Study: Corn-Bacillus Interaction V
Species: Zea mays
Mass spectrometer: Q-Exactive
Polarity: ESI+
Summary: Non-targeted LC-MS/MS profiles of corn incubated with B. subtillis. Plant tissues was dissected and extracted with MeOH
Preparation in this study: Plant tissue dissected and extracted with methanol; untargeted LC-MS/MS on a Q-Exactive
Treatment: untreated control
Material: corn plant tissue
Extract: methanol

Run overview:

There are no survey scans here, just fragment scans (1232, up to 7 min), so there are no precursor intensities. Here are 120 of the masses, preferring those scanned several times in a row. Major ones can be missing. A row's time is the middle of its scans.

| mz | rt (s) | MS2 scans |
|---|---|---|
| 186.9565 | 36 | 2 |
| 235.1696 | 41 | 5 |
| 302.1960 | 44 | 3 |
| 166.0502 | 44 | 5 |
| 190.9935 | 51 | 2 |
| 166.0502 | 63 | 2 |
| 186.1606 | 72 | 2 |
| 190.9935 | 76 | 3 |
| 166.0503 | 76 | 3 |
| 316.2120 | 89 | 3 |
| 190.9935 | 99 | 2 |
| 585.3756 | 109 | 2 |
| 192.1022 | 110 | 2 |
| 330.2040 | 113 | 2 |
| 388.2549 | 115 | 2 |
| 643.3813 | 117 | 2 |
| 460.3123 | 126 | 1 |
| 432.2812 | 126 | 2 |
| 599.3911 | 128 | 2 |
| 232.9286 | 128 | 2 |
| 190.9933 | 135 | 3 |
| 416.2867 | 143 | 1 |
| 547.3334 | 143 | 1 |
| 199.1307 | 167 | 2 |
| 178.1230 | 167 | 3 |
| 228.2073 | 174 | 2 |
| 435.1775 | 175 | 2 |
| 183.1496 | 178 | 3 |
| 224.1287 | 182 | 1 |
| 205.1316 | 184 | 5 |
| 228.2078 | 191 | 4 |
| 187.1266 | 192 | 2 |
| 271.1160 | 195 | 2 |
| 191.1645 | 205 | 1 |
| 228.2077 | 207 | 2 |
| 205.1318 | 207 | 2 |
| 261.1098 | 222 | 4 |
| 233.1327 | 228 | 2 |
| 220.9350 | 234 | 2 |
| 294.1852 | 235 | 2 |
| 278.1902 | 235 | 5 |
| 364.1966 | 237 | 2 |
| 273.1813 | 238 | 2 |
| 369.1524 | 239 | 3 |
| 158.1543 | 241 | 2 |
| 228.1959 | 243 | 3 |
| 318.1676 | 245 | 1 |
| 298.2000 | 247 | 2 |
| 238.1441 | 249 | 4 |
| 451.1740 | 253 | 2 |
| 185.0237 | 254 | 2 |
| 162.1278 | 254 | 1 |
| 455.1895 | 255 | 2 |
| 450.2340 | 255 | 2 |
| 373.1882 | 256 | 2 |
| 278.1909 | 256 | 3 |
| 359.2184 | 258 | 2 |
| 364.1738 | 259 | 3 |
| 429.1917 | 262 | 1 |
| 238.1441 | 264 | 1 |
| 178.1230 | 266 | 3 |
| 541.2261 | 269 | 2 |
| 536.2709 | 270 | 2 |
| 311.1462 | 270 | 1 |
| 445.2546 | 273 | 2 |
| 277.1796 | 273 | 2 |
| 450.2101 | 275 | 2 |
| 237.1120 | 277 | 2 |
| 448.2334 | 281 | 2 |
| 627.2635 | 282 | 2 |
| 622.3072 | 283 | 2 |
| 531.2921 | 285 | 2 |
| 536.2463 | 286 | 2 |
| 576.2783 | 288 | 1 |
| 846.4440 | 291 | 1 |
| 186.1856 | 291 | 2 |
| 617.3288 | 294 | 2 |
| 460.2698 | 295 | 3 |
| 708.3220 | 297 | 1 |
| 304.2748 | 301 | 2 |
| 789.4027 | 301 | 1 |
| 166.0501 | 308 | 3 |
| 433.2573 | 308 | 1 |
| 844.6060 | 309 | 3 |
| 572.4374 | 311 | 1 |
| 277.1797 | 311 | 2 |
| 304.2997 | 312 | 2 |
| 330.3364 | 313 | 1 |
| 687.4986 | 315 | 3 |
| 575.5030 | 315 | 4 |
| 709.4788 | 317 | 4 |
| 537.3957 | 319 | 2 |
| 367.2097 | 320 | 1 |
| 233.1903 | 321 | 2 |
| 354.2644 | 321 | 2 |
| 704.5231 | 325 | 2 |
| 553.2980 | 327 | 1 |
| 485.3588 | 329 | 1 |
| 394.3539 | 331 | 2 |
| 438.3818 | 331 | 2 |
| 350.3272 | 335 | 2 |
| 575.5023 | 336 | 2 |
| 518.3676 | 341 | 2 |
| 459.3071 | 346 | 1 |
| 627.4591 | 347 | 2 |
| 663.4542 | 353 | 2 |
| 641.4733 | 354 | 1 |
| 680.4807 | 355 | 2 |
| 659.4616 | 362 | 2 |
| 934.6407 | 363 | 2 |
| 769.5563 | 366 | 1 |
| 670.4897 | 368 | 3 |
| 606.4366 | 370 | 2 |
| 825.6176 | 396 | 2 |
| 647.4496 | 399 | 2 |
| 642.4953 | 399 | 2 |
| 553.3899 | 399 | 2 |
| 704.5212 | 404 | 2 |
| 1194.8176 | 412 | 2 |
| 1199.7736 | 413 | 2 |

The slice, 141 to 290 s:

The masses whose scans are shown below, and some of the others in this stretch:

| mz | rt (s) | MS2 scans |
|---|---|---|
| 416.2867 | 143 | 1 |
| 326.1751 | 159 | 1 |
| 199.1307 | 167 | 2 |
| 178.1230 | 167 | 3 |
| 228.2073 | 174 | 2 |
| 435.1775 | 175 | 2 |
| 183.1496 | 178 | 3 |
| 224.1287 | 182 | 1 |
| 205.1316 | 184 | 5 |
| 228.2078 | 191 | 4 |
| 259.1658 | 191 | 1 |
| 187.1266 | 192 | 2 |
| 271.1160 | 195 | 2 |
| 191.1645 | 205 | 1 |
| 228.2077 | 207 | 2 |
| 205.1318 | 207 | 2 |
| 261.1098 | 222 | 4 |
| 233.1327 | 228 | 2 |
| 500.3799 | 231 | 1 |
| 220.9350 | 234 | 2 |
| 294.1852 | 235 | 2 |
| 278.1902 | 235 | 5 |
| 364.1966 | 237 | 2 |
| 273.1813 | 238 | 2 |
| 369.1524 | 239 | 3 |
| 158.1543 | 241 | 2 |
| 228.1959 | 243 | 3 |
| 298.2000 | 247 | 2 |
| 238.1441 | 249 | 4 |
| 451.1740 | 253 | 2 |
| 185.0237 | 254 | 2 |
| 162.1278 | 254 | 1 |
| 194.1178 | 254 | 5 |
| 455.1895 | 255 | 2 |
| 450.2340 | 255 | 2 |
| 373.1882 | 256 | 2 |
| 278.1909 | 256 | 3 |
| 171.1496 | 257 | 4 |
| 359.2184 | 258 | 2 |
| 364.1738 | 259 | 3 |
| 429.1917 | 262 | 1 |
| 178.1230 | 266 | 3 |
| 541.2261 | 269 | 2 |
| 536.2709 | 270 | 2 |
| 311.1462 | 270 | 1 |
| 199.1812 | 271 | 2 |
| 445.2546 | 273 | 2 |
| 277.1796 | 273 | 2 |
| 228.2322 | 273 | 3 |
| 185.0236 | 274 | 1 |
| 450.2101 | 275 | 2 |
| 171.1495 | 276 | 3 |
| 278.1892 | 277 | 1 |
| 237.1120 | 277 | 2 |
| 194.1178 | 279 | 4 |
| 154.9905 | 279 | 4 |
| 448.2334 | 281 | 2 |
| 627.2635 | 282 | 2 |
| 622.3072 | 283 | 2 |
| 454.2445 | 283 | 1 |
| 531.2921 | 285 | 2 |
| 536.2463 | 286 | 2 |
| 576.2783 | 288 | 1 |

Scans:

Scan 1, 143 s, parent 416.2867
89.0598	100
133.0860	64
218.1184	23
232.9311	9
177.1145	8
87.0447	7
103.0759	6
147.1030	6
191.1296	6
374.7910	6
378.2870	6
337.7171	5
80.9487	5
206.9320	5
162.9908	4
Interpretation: Ion formula C18H42NO9+; adduct and structure open. Likely class: Organooxygen compounds.
Peak formulas, by exact mass: 218.1184 C13H16NO2+; 133.0860 C6H13O3+; 103.0759 C5H11O2+; 89.0598 C4H9O2+; 87.0447 C4H7O2+

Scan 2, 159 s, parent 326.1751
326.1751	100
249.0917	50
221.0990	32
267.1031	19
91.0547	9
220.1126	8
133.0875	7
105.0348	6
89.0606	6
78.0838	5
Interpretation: Ion formula C20H24NO3+; adduct and structure open.
Peak formulas, by exact mass: 326.1751 precursor; 267.1031 C17H15O3+ (C3H9N lost); 249.0917 C17H13O2+; 220.1126 C16H14N+; 91.0547 C7H7+

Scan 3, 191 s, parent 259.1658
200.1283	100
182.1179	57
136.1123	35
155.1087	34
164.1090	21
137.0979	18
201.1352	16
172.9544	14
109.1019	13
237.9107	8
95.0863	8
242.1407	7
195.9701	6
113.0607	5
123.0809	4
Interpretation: Ion formula C12H23N2O4+; adduct and structure open. Likely class: Carboxylic acids and derivatives.
Peak formulas, by exact mass: 200.1283 C10H18NO3+ (C2H5NO lost); 182.1179 C10H16NO2+ (C2H7NO2 lost); 136.1123 C9H14N+; 123.0809 C8H11O+; 113.0607 C6H9O2+; 109.1019 C8H13+; 95.0863 C7H11+

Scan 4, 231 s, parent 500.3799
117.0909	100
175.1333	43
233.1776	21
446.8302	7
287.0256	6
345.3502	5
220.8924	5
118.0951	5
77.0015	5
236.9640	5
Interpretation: Ion formula C24H54NO9+; adduct and structure open. Likely class: Organooxygen compounds.
Peak formulas, by exact mass: 233.1776 C15H23NO+•; 175.1333 C9H19O3+; 117.0909 C6H13O2+

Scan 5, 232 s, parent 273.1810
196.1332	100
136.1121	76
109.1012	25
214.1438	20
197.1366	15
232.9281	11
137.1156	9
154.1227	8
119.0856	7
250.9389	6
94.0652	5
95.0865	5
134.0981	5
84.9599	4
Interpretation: Ion C13H25N2O4+, likely [M+NH4]+ of C13H21NO4; structure open.
Peak formulas, by exact mass: 214.1438 C11H20NO3+ (C2H5NO lost); 196.1332 C11H18NO2+ (C2H7NO2 lost); 154.1227 C9H16NO+; 136.1121 C9H14N+; 119.0856 C9H11+; 109.1012 C8H13+; 95.0865 C7H11+; 94.0652 C6H8N+

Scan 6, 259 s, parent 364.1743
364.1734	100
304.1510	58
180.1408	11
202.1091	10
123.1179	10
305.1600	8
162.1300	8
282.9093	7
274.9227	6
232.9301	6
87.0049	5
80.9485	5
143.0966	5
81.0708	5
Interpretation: Best ion formula, uncertain: C17H27NNaO6+. This scan alone may not settle the call.
Peak formulas, by exact mass: 364.1734 precursor; 305.1600 C15H24NNaO4+•; 304.1510 C15H23NNaO4+ (C2H4O2 lost); 123.1179 C9H15+; 87.0049 CH4NaO3+; 81.0708 C6H9+

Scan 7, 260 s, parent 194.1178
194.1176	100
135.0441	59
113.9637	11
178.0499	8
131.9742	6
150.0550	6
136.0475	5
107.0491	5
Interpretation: Best ion formula, uncertain: C11H16NO2+.
Peak formulas, by exact mass: 194.1176 precursor; 150.0550 C8H8NO2+ (C3H8 lost); 135.0441 C8H7O2+ (C3H9N lost); 107.0491 C7H7O+ (C4H9NO lost)

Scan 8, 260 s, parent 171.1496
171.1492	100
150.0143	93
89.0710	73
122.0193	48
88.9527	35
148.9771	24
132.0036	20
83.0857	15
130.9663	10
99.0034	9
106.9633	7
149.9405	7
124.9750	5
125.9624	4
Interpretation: Best ion formula, uncertain: C9H19N2O+. The call may need more than this one scan. Some main peaks are unassigned, so the spectrum may be mixed.

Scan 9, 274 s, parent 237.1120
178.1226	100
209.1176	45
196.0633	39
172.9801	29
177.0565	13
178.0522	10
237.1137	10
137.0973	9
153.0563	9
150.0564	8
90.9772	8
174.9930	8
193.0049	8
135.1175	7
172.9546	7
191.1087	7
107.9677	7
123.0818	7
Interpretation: Best ion formula, uncertain: C13H17O4+. May be an in-source fragment. Some main peaks are unassigned, so the spectrum may be mixed.

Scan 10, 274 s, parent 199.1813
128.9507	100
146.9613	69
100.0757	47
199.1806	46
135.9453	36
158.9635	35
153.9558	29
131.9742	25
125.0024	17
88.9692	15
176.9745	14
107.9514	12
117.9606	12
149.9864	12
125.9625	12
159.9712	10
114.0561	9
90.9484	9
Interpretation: Best ion formula, uncertain: C11H23N2O+. The call may need more than this one scan. Some main peaks are unassigned, so the spectrum may be mixed.

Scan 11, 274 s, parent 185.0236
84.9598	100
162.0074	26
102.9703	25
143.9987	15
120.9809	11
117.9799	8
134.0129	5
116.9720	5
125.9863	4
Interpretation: Reads as calcium adduct ion (CaC5H9N2O3+).

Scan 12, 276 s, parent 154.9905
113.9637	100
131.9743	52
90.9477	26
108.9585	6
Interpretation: Likely inorganic or metal-containing ion.

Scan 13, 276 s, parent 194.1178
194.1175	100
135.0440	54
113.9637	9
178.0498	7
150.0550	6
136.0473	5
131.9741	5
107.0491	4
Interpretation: Ion C11H16NO2+, likely [M+H]+ of C11H15NO2; structure open.
Peak formulas, by exact mass: 194.1175 precursor; 150.0550 C8H8NO2+ (C3H8 lost); 135.0440 C8H7O2+ (C3H9N lost); 107.0491 C7H7O+ (C4H9NO lost)

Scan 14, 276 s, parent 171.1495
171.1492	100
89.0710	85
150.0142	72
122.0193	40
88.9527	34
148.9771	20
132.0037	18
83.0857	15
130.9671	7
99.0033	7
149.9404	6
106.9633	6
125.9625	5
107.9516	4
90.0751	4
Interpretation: Best ion formula, uncertain: C9H19N2O+. The call may need more than this one scan.

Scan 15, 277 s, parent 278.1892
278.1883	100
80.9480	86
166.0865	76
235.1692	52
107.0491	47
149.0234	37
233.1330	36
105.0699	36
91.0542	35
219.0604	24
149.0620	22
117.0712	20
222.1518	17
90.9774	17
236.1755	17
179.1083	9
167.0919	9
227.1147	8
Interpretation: By mass alone: 105.0699 C8H9+, 91.0542 C7H7+. Possible markers: 91.0542 (benzyl or tropylium). No confident formula. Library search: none.

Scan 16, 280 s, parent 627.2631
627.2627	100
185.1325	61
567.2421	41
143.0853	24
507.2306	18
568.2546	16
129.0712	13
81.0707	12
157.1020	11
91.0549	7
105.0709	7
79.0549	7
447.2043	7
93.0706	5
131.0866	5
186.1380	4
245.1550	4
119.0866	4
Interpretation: Best ion formula, uncertain: C28H44NaO14+.
Peak formulas, by exact mass: 627.2627 precursor; 568.2546 C28H40O12+•; 567.2421 C26H40NaO12+ (C2H4O2 lost); 245.1550 C16H21O2+; 185.1325 C14H17+; 157.1020 C12H13+; 143.0853 C11H11+; 131.0866 C10H11+; 119.0866 C9H11+; 93.0706 C7H9+; 91.0549 C7H7+; 81.0707 C6H9+; 79.0549 C6H7+

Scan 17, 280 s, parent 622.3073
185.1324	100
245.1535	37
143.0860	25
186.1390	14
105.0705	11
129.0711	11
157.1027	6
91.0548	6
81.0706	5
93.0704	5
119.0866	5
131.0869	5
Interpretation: Best ion formula, uncertain: C28H48NO14+. Likely class: Prenol lipids.
Peak formulas, by exact mass: 245.1535 C16H21O2+; 185.1324 C14H17+; 143.0860 C11H11+; 119.0866 C9H11+; 105.0705 C8H9+; 93.0704 C7H9+; 91.0548 C7H7+; 81.0706 C6H9+
Ranked candidates for C28H44O14 [M+NH4]+: 0.07 C=C(C(=O)OC)C1CCC2(C)C(OC3OC(CO)C(O)C(O)C3O)CCC(=C)C2C1OC1OC(CO)C(O)C(O)C1O (in silico); 0.03 C=C(C(=O)OC)C1CCC2(C)C(OC3OC(CO)C(OC4OC(CO)C(O)C(O)C4O)C(O)C3O)CCC(=C)C2C1O (in silico); 0.90 something else

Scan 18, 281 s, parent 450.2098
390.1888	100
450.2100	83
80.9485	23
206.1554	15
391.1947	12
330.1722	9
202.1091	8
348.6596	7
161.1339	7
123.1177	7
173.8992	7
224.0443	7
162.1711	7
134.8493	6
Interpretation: Precursor loses C2H4O2 to 390.1888. By mass alone: 162.1711 C6H20N5+, 123.1177 C9H15+. No confident formula. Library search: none.

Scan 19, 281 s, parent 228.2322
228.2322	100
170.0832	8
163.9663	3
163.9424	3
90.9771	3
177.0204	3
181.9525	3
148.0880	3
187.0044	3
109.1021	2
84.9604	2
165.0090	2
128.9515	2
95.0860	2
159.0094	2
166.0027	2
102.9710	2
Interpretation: Best ion formula, uncertain: C14H30NO+. This scan alone may not settle the call.

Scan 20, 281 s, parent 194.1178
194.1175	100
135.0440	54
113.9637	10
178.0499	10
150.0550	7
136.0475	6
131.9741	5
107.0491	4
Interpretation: Ion C11H16NO2+, likely [M+H]+ of C11H15NO2; structure open.
Peak formulas, by exact mass: 194.1175 precursor; 150.0550 C8H8NO2+ (C3H8 lost); 135.0440 C8H7O2+ (C3H9N lost); 107.0491 C7H7O+ (C4H9NO lost)

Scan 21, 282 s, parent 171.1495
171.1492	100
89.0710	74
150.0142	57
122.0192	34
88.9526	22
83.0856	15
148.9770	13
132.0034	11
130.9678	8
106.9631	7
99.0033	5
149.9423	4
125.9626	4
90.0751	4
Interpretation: Best ion formula, uncertain: C9H19N2O+. This scan alone may not settle the call.

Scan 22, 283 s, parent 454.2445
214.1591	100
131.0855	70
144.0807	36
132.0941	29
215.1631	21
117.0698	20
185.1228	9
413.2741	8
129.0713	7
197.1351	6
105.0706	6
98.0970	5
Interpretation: By mass alone: 144.0807 C10H10N+, 131.0855 C10H11+, 117.0698 C9H9+, 105.0706 C8H9+, 98.0970 C6H12N+. No confident formula. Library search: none.

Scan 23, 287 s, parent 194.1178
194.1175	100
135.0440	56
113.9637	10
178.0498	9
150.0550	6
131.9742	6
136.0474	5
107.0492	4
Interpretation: Ion C11H16NO2+, likely [M+H]+ of C11H15NO2; structure open.
Peak formulas, by exact mass: 194.1175 precursor; 150.0550 C8H8NO2+ (C3H8 lost); 135.0440 C8H7O2+ (C3H9N lost); 107.0492 C7H7O+ (C4H9NO lost)

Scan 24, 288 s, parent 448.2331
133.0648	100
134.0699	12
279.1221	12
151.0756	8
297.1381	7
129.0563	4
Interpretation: Ion C24H34NO7+, likely [M+NH4]+ of C24H30O7; structure open. Likely class: Benzene and substituted derivatives.
Peak formulas, by exact mass: 279.1221 C15H19O5+; 151.0756 C9H11O2+; 133.0648 C9H9O+

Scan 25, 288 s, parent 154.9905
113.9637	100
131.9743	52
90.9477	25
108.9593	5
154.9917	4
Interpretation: Likely inorganic or metal-containing ion.

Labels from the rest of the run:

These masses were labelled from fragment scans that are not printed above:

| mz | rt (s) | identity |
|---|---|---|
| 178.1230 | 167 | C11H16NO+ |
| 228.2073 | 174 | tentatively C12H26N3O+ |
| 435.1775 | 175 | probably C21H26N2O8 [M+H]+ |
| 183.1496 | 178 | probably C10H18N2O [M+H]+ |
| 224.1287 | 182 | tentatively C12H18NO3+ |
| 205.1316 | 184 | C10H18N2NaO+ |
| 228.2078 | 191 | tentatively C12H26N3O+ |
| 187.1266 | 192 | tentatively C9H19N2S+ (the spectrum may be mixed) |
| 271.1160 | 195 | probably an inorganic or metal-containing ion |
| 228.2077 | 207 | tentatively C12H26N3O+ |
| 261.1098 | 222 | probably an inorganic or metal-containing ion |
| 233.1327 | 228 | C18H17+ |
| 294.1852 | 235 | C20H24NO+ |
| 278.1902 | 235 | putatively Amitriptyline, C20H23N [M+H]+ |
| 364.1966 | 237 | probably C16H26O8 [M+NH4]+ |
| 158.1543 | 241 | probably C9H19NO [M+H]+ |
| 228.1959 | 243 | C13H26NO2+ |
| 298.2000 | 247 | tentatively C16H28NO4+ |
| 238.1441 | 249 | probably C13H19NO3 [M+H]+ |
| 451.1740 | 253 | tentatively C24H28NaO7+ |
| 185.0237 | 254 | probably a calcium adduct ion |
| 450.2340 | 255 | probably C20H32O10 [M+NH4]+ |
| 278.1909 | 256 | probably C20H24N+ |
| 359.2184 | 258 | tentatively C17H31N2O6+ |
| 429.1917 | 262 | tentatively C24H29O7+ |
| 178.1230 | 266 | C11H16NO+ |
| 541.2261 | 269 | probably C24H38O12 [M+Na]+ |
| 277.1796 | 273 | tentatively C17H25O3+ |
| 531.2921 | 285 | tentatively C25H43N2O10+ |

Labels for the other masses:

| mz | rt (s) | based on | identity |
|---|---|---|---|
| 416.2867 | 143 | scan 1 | C18H42NO9+ |
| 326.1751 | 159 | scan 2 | C20H24NO3+ |
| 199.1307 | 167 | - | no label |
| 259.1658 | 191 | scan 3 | C12H23N2O4+ |
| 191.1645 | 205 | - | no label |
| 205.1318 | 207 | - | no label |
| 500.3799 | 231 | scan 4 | C24H54NO9+ |
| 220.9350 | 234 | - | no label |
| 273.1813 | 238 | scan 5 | probably C13H21NO4 [M+NH4]+ |
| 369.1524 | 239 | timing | probably [M+Na]+ of the molecule that gives 364.1966 (C16H26O8) |
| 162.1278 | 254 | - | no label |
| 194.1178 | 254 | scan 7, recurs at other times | tentatively C11H16NO2+ (perhaps background, or a peak's tail) |
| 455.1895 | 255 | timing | probably [M+Na]+ of the molecule that gives 450.2340 (C20H32O10) |
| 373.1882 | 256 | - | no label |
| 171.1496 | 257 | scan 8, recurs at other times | tentatively C9H19N2O+ (the spectrum may be mixed) (perhaps background, or a peak's tail) |
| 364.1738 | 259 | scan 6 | tentatively C17H27NNaO6+ |
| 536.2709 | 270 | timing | probably [M+NH4]+ of the molecule that gives 541.2261 (C24H38O12) |
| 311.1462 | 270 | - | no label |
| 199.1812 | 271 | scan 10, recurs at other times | tentatively C11H23N2O+ (the spectrum may be mixed) (perhaps background, or a peak's tail) |
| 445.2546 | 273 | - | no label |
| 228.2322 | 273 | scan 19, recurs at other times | tentatively C14H30NO+ (perhaps background, or a peak's tail) |
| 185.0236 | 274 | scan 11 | probably a calcium adduct ion |
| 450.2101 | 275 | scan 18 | no label |
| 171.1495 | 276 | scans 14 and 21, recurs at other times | tentatively C9H19N2O+ (perhaps background, or a peak's tail) |
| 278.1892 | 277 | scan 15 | no label |
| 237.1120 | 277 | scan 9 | tentatively C13H17O4+ (the spectrum may be mixed) |
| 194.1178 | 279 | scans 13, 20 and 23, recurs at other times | probably C11H15NO2 [M+H]+ (perhaps background, or a peak's tail) |
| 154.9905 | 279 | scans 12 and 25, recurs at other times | probably an inorganic or metal-containing ion (perhaps background, or a peak's tail) |
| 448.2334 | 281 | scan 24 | probably C24H30O7 [M+NH4]+ |
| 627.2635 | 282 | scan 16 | tentatively C28H44NaO14+ |
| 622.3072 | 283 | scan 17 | tentatively C28H48NO14+ |
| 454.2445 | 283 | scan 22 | no label |
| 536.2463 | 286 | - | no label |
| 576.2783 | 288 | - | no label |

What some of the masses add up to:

- At 237 s, 2 masses probably come from one molecule, C16H26O8: 364.1966 [M+NH4]+ and 369.1524 [M+Na]+.
- At 255 s, 2 masses probably come from one molecule, C20H32O10: 450.2340 [M+NH4]+ and 455.1895 [M+Na]+.
- At 269 s, 2 masses probably come from one molecule, C24H38O12: 541.2261 [M+Na]+ and 536.2709 [M+NH4]+.